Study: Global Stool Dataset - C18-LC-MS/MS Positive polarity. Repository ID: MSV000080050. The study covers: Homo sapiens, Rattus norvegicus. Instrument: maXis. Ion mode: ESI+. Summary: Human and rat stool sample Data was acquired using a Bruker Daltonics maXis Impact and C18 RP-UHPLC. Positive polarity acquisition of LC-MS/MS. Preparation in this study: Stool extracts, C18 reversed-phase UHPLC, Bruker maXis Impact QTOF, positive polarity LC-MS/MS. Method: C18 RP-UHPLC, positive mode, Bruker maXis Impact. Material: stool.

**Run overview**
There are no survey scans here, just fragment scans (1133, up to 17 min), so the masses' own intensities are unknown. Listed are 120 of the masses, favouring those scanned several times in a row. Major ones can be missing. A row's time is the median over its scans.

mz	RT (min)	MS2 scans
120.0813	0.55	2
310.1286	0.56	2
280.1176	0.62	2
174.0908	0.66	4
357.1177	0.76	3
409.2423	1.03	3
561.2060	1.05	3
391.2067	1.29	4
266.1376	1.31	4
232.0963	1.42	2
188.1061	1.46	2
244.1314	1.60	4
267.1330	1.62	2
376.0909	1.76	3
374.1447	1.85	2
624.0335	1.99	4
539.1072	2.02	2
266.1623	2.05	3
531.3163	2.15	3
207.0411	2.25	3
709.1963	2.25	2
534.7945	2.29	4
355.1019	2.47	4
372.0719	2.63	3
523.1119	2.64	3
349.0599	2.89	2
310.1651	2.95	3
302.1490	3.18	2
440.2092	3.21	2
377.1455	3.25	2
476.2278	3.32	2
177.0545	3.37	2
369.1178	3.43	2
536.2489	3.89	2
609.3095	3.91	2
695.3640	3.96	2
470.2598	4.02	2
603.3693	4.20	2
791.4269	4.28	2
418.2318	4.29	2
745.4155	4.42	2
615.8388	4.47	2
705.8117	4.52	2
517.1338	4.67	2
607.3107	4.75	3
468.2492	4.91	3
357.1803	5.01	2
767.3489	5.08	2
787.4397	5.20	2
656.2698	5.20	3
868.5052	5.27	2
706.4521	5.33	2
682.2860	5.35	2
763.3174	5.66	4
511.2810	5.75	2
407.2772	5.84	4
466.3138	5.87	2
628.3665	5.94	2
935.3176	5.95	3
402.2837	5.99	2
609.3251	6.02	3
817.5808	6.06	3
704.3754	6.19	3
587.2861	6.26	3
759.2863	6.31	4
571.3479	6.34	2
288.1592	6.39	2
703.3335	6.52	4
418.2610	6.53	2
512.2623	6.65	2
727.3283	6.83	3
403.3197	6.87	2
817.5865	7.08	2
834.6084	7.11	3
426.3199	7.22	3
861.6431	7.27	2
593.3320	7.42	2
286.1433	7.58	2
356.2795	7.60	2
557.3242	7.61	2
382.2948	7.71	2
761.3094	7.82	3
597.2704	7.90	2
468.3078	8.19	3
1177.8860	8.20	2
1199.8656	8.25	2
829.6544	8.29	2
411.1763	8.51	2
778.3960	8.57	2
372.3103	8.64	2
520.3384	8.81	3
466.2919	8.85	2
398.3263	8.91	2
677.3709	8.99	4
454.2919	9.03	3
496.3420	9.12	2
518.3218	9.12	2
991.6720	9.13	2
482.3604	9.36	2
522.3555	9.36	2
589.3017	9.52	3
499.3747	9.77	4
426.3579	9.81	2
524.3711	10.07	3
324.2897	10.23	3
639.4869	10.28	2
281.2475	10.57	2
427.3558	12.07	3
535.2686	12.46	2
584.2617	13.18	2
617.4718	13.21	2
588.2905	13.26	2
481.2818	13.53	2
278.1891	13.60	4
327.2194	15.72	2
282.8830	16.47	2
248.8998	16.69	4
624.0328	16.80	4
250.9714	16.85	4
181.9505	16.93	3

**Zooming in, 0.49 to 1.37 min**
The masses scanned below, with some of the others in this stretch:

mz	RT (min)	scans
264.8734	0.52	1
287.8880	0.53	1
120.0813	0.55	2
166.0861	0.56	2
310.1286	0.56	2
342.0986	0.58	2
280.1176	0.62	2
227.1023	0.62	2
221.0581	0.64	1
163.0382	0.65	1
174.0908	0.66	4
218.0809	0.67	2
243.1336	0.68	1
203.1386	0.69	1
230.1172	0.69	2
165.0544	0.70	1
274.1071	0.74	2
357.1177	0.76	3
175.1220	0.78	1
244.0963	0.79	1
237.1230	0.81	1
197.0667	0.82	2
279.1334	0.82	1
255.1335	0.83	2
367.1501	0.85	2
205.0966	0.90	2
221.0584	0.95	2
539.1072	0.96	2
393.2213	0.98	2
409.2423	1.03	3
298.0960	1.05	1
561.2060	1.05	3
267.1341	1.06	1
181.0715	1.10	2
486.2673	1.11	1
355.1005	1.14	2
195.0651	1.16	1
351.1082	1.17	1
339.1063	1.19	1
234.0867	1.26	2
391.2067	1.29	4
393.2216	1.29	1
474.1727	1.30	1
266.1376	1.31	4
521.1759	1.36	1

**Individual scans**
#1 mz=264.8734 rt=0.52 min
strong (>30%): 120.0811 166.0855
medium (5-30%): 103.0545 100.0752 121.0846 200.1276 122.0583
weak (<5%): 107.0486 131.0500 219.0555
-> No annotation.

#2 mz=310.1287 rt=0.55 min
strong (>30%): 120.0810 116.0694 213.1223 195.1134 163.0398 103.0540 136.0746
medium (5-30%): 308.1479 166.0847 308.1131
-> The ion is C15H20NO6+. This scan alone may not settle the call.

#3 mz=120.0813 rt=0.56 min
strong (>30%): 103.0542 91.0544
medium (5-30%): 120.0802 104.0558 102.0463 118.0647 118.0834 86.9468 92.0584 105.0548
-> Best ion formula, uncertain: C8H10N+. This scan alone may not settle the call. Confidence 0.89.
Peak assignments:
  91.0544 C7H7+ (CH3N lost)
  102.0463 C8H6+•
  103.0542 C8H7+ (NH3 lost)
  120.0802 C8H10N+ (precursor)

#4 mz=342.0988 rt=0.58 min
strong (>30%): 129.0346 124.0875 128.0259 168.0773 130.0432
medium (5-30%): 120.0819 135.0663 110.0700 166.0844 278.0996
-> Unassigned.

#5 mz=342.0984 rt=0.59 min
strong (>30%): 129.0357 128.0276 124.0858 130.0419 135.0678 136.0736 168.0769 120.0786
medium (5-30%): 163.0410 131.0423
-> Low-mass fragments fit 124.0858 C6H10N3+.

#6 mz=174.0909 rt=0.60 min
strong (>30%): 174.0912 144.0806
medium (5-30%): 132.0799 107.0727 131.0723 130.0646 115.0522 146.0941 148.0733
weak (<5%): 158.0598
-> C11H12NO+; most likely C11H11NO as [M+H]+. No structure assigned. Confidence 0.70.
Peak assignments:
  107.0727 C7H9N+•
  130.0646 C9H8N+ (C2H4O lost)
  131.0723 C9H9N+•
  132.0799 C9H10N+ (C2H2O lost)
  144.0806 C10H10N+ (CH2O lost)
  158.0598 C10H8NO+ (CH4 lost)
  174.0912 C11H12NO+ (precursor)
Ranked candidates for C11H11NO [M+H]+:
  Pyroquilon, O=C1CCc2cccc3c2N1CC3, p=0.05
  2-(3-methyl-1H-indol-2-yl)acetaldehyde, Cc1c(CC=O)[nH]c2ccccc12, p=0.03
  2-(6-methyl-1H-indol-3-yl)acetaldehyde, Cc1ccc2c(CC=O)c[nH]c2c1, p=0.03
  other, p=0.89

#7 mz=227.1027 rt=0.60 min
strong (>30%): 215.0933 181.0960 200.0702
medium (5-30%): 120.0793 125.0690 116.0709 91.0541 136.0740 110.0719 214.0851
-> Best ion formula, uncertain: C10H15N2O4+.

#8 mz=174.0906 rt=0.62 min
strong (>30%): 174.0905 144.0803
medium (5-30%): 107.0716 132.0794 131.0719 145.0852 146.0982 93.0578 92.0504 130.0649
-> The ion is C11H12NO+. This scan alone may not settle the call. Confidence 0.98.
Peak assignments:
  93.0578 C6H7N+•
  130.0649 C9H8N+ (C2H4O lost)
  131.0719 C9H9N+•
  144.0803 C10H10N+ (CH2O lost)
  174.0905 C11H12NO+ (precursor)
Ranked candidates for C11H11NO [M+H]+:
  Pyroquilon, O=C1CCc2cccc3c2N1CC3, p=0.09
  2-(3-methyl-1H-indol-2-yl)acetaldehyde, Cc1c(CC=O)[nH]c2ccccc12, p=0.03
  2-(6-methyl-1H-indol-3-yl)acetaldehyde, Cc1ccc2c(CC=O)c[nH]c2c1, p=0.03
  other, p=0.85

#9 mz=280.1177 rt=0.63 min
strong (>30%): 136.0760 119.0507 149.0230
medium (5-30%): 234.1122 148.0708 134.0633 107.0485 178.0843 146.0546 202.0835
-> Best ion formula, uncertain: C14H18NO5+.

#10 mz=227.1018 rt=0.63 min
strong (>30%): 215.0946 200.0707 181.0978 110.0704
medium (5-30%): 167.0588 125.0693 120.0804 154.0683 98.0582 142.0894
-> Best ion formula, uncertain: C10H15N2O4+. Much of the strong signal is not assigned to this ion.

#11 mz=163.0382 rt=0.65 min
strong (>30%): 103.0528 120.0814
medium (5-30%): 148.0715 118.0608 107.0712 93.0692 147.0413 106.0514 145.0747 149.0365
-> Not annotated.

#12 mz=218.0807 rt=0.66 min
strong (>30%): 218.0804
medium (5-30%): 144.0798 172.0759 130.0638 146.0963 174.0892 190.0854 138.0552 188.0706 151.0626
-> The ion is C12H12NO3+.

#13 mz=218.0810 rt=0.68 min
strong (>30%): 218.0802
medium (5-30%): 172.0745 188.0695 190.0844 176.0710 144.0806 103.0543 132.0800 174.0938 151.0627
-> C12H12NO3+; most likely C12H11NO3 as [M+H]+. No structure assigned.

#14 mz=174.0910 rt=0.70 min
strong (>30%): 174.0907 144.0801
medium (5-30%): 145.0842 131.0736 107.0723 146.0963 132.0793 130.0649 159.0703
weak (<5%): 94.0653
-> C11H12NO+; most likely C11H11NO as [M+H]+. No structure assigned. Confidence 0.90. Likely class: Indoles and derivatives.
Peak assignments:
  94.0653 C6H8N+ (C5H4O lost)
  107.0723 C7H9N+•
  130.0649 C9H8N+ (C2H4O lost)
  144.0801 C10H10N+ (CH2O lost)
  146.0963 C10H12N+ (CO lost)
  174.0907 C11H12NO+ (precursor)
Ranked candidates for C11H11NO [M+H]+:
  Pyroquilon, O=C1CCc2cccc3c2N1CC3, p=0.13
  1,7-dimethyl-1H-indole-3-carbaldehyde, Cc1cccc2c(C=O)cn(C)c12, p=0.05
  Cc1ccc2c(c1)CC=CN2C=O (in silico), p=0.05
  other, p=0.77

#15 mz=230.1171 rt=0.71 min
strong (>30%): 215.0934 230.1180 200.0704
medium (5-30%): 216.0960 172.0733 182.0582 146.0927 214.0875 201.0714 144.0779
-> Best ion formula, uncertain: C14H16NO2+. This spectrum alone may not be enough to confirm it. Confidence 0.84.
Peak assignments:
  200.0704 C12H10NO2+ (C2H6 lost)
  215.0934 C13H13NO2+•
  230.1180 C14H16NO2+ (precursor)

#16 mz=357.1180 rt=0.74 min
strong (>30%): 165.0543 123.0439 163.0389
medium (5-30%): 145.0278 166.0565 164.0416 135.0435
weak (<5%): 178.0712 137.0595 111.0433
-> [M+H]+ of C16H20O9; a weak lead is O=C(CCc1ccc(O)c(O)c1)OC1CC(O)(C(=O)O)CC(O)C1O or something close to it. Confidence 0.51. Likely class: Organooxygen compounds.
Peak assignments:
  123.0439 C7H7O2+
  135.0435 C8H7O2+
  137.0595 C8H9O2+
  145.0278 C9H5O2+
  163.0389 C9H7O3+
  165.0543 C9H9O3+
Ranked candidates for C16H20O9 [M+H]+:
  O=C(CCc1ccc(O)c(O)c1)OC1CC(O)(C(=O)O)CC(O)C1O, p=0.19
  O=C(CCc1ccc(O)c(O)c1)OC1C(O)CC(O)(C(=O)O)CC1O (in silico), p=0.03
  other, p=0.78

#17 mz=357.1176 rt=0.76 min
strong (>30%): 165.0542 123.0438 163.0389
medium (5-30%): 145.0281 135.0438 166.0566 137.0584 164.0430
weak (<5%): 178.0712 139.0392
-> [M+H]+ of C16H20O9; a weak lead is O=C(CCc1ccc(O)c(O)c1)OC1CC(O)(C(=O)O)CC(O)C1O or something close to it. Confidence 0.51. Likely class: Organooxygen compounds.
Peak assignments:
  123.0438 C7H7O2+
  135.0438 C8H7O2+
  137.0584 C8H9O2+
  139.0392 C7H7O3+
  145.0281 C9H5O2+
  163.0389 C9H7O3+
  165.0542 C9H9O3+
Ranked candidates for C16H20O9 [M+H]+:
  O=C(CCc1ccc(O)c(O)c1)OC1CC(O)(C(=O)O)CC(O)C1O, p=0.19
  O=C(CCc1ccc(O)c(O)c1)OC1C(O)CC(O)(C(=O)O)CC1O (in silico), p=0.03
  other, p=0.78

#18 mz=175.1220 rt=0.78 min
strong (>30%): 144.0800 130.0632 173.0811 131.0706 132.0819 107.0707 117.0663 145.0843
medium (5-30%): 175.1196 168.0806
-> Best ion formula, uncertain: C11H15N2+. Much of the strong signal is not assigned to this ion.

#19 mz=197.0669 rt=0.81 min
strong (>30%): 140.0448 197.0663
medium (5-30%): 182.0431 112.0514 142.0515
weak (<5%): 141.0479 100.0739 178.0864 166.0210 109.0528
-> [M+H]+ of C7H8N4O3; best candidate, uncertain: 1,7-dimethyluric acid, Cn1c(=O)[nH]c2[nH]c(=O)n(C)c2c1=O. Confidence 0.56. Likely class: Imidazopyrimidines.
Peak assignments:
  140.0448 C5H6N3O2+ (C2H3NO lost)
  182.0431 C6H6N4O3+•
  197.0663 C7H9N4O3+ (precursor)
Ranked candidates for C7H8N4O3 [M+H]+:
  1,7-dimethyluric acid, Cn1c(=O)[nH]c2[nH]c(=O)n(C)c2c1=O, p=0.56
  1,9-dimethyluric acid, Cn1c(=O)[nH]c2c([nH]c(=O)n2C)c1=O, p=0.14
  8-(hydroxymethyl)-1-methyl-3,7-dihydropurine-2,6-dione, Cn1c(=O)[nH]c2nc(CO)[nH]c2c1=O, p=0.03
  other, p=0.27

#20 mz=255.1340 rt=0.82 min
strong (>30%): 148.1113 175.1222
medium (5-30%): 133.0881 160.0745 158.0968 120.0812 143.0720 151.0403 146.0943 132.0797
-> C12H19N2O4+; most likely C12H18N2O4 as [M+H]+. No structure assigned. Confidence 0.86.
Peak assignments:
  120.0812 C8H10N+
  132.0797 C9H10N+
  133.0881 C9H11N+•
  143.0720 C10H9N+•
  148.1113 C10H14N+
  158.0968 C11H12N+
  160.0745 C10H10NO+
  175.1222 C11H15N2+ (CH4O4 lost)

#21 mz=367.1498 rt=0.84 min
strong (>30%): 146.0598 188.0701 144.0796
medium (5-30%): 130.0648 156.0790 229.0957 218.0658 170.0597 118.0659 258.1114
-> Tentative: 1-beta-D-Glucopyranosyl-L-tryptophan (C17H22N2O7, [M+H]+), NC(Cc1cn(C2OC(CO)C(O)C(O)C2O)c2ccccc12)C(=O)O, or a close isomer. (Nucleoside and nucleotide analogues).
Peak assignments:
  130.0648 C9H8N+
  144.0796 C10H10N+
  146.0598 C9H8NO+
  170.0597 C11H8NO+
  188.0701 C11H10NO2+
  218.0658 C8H12NO6+
  229.0957 C13H13N2O2+
  258.1114 C15H16NO3+

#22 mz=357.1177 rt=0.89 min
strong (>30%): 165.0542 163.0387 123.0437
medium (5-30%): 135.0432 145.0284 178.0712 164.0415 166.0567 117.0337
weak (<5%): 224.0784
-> [M+H]+ of C16H20O9; a weak lead is O=C(CCc1ccc(O)c(O)c1)OC1CC(O)(C(=O)O)CC(O)C1O or something close to it. Confidence 0.51. Likely class: Organooxygen compounds.
Peak assignments:
  117.0337 C8H5O+
  123.0437 C7H7O2+
  135.0432 C8H7O2+
  145.0284 C9H5O2+
  163.0387 C9H7O3+
  165.0542 C9H9O3+
Ranked candidates for C16H20O9 [M+H]+:
  O=C(CCc1ccc(O)c(O)c1)OC1CC(O)(C(=O)O)CC(O)C1O, p=0.19
  O=C(CCc1ccc(O)c(O)c1)OC1C(O)CC(O)(C(=O)O)CC1O (in silico), p=0.03
  other, p=0.78

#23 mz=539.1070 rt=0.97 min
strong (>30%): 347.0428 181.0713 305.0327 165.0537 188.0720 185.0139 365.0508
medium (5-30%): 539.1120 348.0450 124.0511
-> Unassigned.

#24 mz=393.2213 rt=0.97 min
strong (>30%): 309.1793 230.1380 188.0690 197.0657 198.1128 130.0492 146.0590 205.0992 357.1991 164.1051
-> C17H33N2O8+; most likely C17H32N2O8 as [M+H]+. No structure assigned. Confidence 0.82. Likely class: Carboxylic acids and derivatives. This scan alone may not settle the call.
Peak assignments:
  130.0492 C5H8NO3+
  146.0590 C9H8NO+
  188.0690 C11H10NO2+
  197.0657 C6H13O7+
  198.1128 C10H16NO3+
  230.1380 C11H20NO4+
  309.1793 C16H25N2O4+
  357.1991 C17H29N2O6+ (2 H2O lost)

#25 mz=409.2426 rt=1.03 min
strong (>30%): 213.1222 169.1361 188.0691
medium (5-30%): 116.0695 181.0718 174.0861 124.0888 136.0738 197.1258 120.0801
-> Low-mass fragments fit 174.0861 C6H12N3O3+, 120.0801 C8H10N+, 116.0695 C5H10NO2+.

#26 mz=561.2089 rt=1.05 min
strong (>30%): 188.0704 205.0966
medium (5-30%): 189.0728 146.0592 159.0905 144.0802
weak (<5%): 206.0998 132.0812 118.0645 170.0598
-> Low-mass fragments fit 159.0905 C10H11N2+, 144.0802 C10H10N+.

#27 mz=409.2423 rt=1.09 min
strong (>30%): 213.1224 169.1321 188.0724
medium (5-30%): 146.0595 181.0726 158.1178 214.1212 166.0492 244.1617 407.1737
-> Low-mass fragments fit 158.1178 C8H16NO2+.

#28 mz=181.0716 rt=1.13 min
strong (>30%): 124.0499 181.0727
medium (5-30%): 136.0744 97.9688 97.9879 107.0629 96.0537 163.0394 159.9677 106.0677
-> [M+H]+ of C7H8N4O2; best candidate, uncertain: Theophylline, Cn1c(=O)c2[nH]cnc2n(C)c1=O. Confidence 0.56.
Peak assignments:
  124.0499 C5H6N3O+ (C2H3NO lost)
  136.0744 C6H8N4+•
  181.0727 C7H9N4O2+ (precursor)
Ranked candidates for C7H8N4O2 [M+H]+:
  Theophylline, Cn1c(=O)c2[nH]cnc2n(C)c1=O, p=0.56
  Cn1c2ncnc-2c(O)n(C)c1=O, p=0.18
  Paraxanthine, Cn1c(O)nc2ncn(C)c2c1=O, p=0.10
  other, p=0.16

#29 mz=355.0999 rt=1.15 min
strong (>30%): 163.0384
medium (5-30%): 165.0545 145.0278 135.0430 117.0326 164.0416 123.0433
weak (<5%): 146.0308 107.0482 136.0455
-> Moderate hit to Chlorogenic Acid, Oc1cc(C=CC(=O)OC2CC(O)(C(=O)O)CC(O)C2O)ccc1O; C16H18O9 as [M+H]+. The formula is firmer than the structure. Alternative with the same formula: Cryptochlorogenic acid (O=C(C=Cc1ccc(O)c(O)c1)OC1C(O)CC(O)(C(=O)O)CC1O). Belongs to Organooxygen compounds.
Peak assignments:
  107.0482 C7H7O+
  117.0326 C8H5O+
  135.0430 C8H7O2+
  145.0278 C9H5O2+
  163.0384 C9H7O3+

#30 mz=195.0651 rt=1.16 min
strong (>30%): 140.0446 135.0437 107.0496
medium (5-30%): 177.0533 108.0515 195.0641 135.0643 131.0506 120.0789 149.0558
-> Mass differences fit H2O to 177.0533, C2H4O2 to 135.0437. Low-mass fragments fit 107.0496 C7H7O+.

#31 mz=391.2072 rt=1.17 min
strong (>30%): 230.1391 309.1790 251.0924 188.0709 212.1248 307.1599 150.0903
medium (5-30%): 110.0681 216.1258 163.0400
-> C17H31N2O8+; most likely C17H30N2O8 as [M+H]+. No structure assigned. This scan alone may not settle the call. Confidence 0.75.
Peak assignments:
  150.0903 C9H12NO+
  188.0709 C11H10NO2+
  230.1391 C11H20NO4+
  309.1790 C16H25N2O4+
Ranked candidates for C17H30N2O8 [M+H]+:
  CC(C)CC(NCC(=O)C(O)C(O)C(O)CO)C(=O)N1CCCC1C(=O)O (in silico), p=0.10
  other, p=0.90

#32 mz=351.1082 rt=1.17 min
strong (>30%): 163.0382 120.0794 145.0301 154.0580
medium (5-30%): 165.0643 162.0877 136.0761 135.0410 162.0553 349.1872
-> Low-mass fragments fit 136.0761 C8H10NO+.

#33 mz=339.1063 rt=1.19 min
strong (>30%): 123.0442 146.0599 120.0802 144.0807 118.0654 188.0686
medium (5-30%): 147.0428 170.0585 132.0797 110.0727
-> Ranked ion formulas (unconfirmed): C10H20N4O7P+ 0.15. Low-mass fragments fit 144.0807 C10H10N+, 132.0797 C9H10N+, 123.0442 C7H7O2+, 120.0802 C8H10N+, 118.0654 C8H8N+.

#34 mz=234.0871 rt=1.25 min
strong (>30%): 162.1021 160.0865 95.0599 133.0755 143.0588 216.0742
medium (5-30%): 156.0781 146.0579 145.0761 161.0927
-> C11H12N3O3+; most likely C11H11N3O3 as [M+H]+. No structure assigned.

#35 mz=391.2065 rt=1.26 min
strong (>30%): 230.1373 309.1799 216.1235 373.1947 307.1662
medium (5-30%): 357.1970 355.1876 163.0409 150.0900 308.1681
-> C17H31N2O8+; most likely C17H30N2O8 as [M+H]+. No structure assigned. Confidence 0.83. Likely class: Carboxylic acids and derivatives. This scan alone may not settle the call.
Peak assignments:
  150.0900 C9H12NO+
  216.1235 C10H18NO4+
  230.1373 C11H20NO4+
  307.1662 C16H23N2O4+
  308.1681 C13H26NO7+ (C4H5NO lost)
  309.1799 C16H25N2O4+
  373.1947 C17H29N2O7+ (H2O lost)
Ranked candidates for C17H30N2O8 [M+H]+:
  CC(C)CC(NCC(=O)C(O)C(O)C(O)CO)C(=O)N1CCCC1C(=O)O (in silico), p=0.14
  other, p=0.86

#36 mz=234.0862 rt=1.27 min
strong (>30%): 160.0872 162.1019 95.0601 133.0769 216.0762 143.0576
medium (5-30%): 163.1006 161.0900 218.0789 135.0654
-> Best ion formula, uncertain: C11H12N3O3+.

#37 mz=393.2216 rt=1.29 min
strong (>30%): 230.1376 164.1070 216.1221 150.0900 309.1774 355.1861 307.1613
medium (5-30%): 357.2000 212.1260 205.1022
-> C17H33N2O8+; most likely C17H32N2O8 as [M+H]+. No structure assigned. Confidence 0.87. Likely class: Carboxylic acids and derivatives. This scan alone may not settle the call.
Peak assignments:
  150.0900 C9H12NO+
  164.1070 C10H14NO+
  216.1221 C10H18NO4+
  230.1376 C11H20NO4+
  357.2000 C17H29N2O6+ (2 H2O lost)

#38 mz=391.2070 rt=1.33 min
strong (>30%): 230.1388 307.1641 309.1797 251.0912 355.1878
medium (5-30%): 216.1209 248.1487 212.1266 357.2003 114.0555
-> The ion is C17H31N2O8+. This scan alone may not settle the call.

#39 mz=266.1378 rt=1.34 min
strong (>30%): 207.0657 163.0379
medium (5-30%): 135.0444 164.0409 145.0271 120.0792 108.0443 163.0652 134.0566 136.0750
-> [M]+ of C14H20NO4; best candidate, uncertain: Caffeoylcholine, C[N+](C)(C)CCOC(=O)C=Cc1ccc(O)c(O)c1. Confidence 0.64. Likely class: Cinnamic acids and derivatives.
Peak assignments:
  108.0443 C6H6NO+
  135.0444 C8H7O2+
  136.0750 C8H10NO+
  145.0271 C9H5O2+
  163.0379 C9H7O3+
  207.0657 C11H11O4+ (C3H9N lost)
Ranked candidates for C14H20NO4 [M]+:
  Caffeoylcholine, C[N+](C)(C)CCOC(=O)C=Cc1ccc(O)c(O)c1, p=0.64
  other, p=0.36

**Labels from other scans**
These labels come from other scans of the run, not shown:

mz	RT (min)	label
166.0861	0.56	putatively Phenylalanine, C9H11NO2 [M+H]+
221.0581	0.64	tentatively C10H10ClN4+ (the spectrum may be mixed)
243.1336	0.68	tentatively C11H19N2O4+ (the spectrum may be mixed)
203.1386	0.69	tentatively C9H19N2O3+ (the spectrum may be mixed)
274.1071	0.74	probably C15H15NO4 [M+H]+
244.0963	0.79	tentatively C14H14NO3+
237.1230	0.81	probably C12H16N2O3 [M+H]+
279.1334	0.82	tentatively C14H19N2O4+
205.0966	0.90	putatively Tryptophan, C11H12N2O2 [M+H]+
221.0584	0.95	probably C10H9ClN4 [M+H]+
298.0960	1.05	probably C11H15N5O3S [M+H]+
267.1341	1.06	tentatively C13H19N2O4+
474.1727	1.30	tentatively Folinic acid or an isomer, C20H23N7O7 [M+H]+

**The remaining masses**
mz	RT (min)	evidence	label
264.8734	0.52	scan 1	unknown
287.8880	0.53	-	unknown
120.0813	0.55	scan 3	tentatively C8H10N+
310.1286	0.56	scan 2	probably C15H20NO6+
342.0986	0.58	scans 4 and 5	unknown
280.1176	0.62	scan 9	tentatively C14H18NO5+
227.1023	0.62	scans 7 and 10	tentatively C10H15N2O4+
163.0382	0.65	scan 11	unknown
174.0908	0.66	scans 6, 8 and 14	probably C11H11NO [M+H]+
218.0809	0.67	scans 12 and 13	probably C12H11NO3 [M+H]+
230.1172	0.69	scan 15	tentatively C14H16NO2+
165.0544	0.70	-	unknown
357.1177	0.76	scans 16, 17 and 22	tentatively O=C(CCc1ccc(O)c(O)c1)OC1CC(O)(C(=O)O)CC(O)C1O or an isomer, C16H20O9 [M+H]+
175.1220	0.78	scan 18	tentatively C11H15N2+ (the spectrum may be mixed)
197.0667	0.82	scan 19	tentatively 1,7-dimethyluric acid, C7H8N4O3 [M+H]+
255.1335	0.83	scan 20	probably C12H18N2O4 [M+H]+
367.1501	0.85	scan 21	tentatively 1-beta-D-Glucopyranosyl-L-tryptophan or an isomer, C17H22N2O7 [M+H]+
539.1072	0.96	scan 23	unknown
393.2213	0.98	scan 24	probably C17H32N2O8 [M+H]+
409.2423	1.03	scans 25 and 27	unknown
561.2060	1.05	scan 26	unknown
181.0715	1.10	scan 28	tentatively Theophylline, C7H8N4O2 [M+H]+
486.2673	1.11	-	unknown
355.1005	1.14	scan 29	tentatively Chlorogenic Acid or an isomer, C16H18O9 [M+H]+
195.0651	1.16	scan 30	unknown
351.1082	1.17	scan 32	unknown
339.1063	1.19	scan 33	unknown
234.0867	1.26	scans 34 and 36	probably C11H11N3O3 [M+H]+
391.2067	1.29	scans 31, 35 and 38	probably C17H30N2O8 [M+H]+
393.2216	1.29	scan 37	probably C17H32N2O8 [M+H]+
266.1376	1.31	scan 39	tentatively Caffeoylcholine, C14H20NO4 [M]+
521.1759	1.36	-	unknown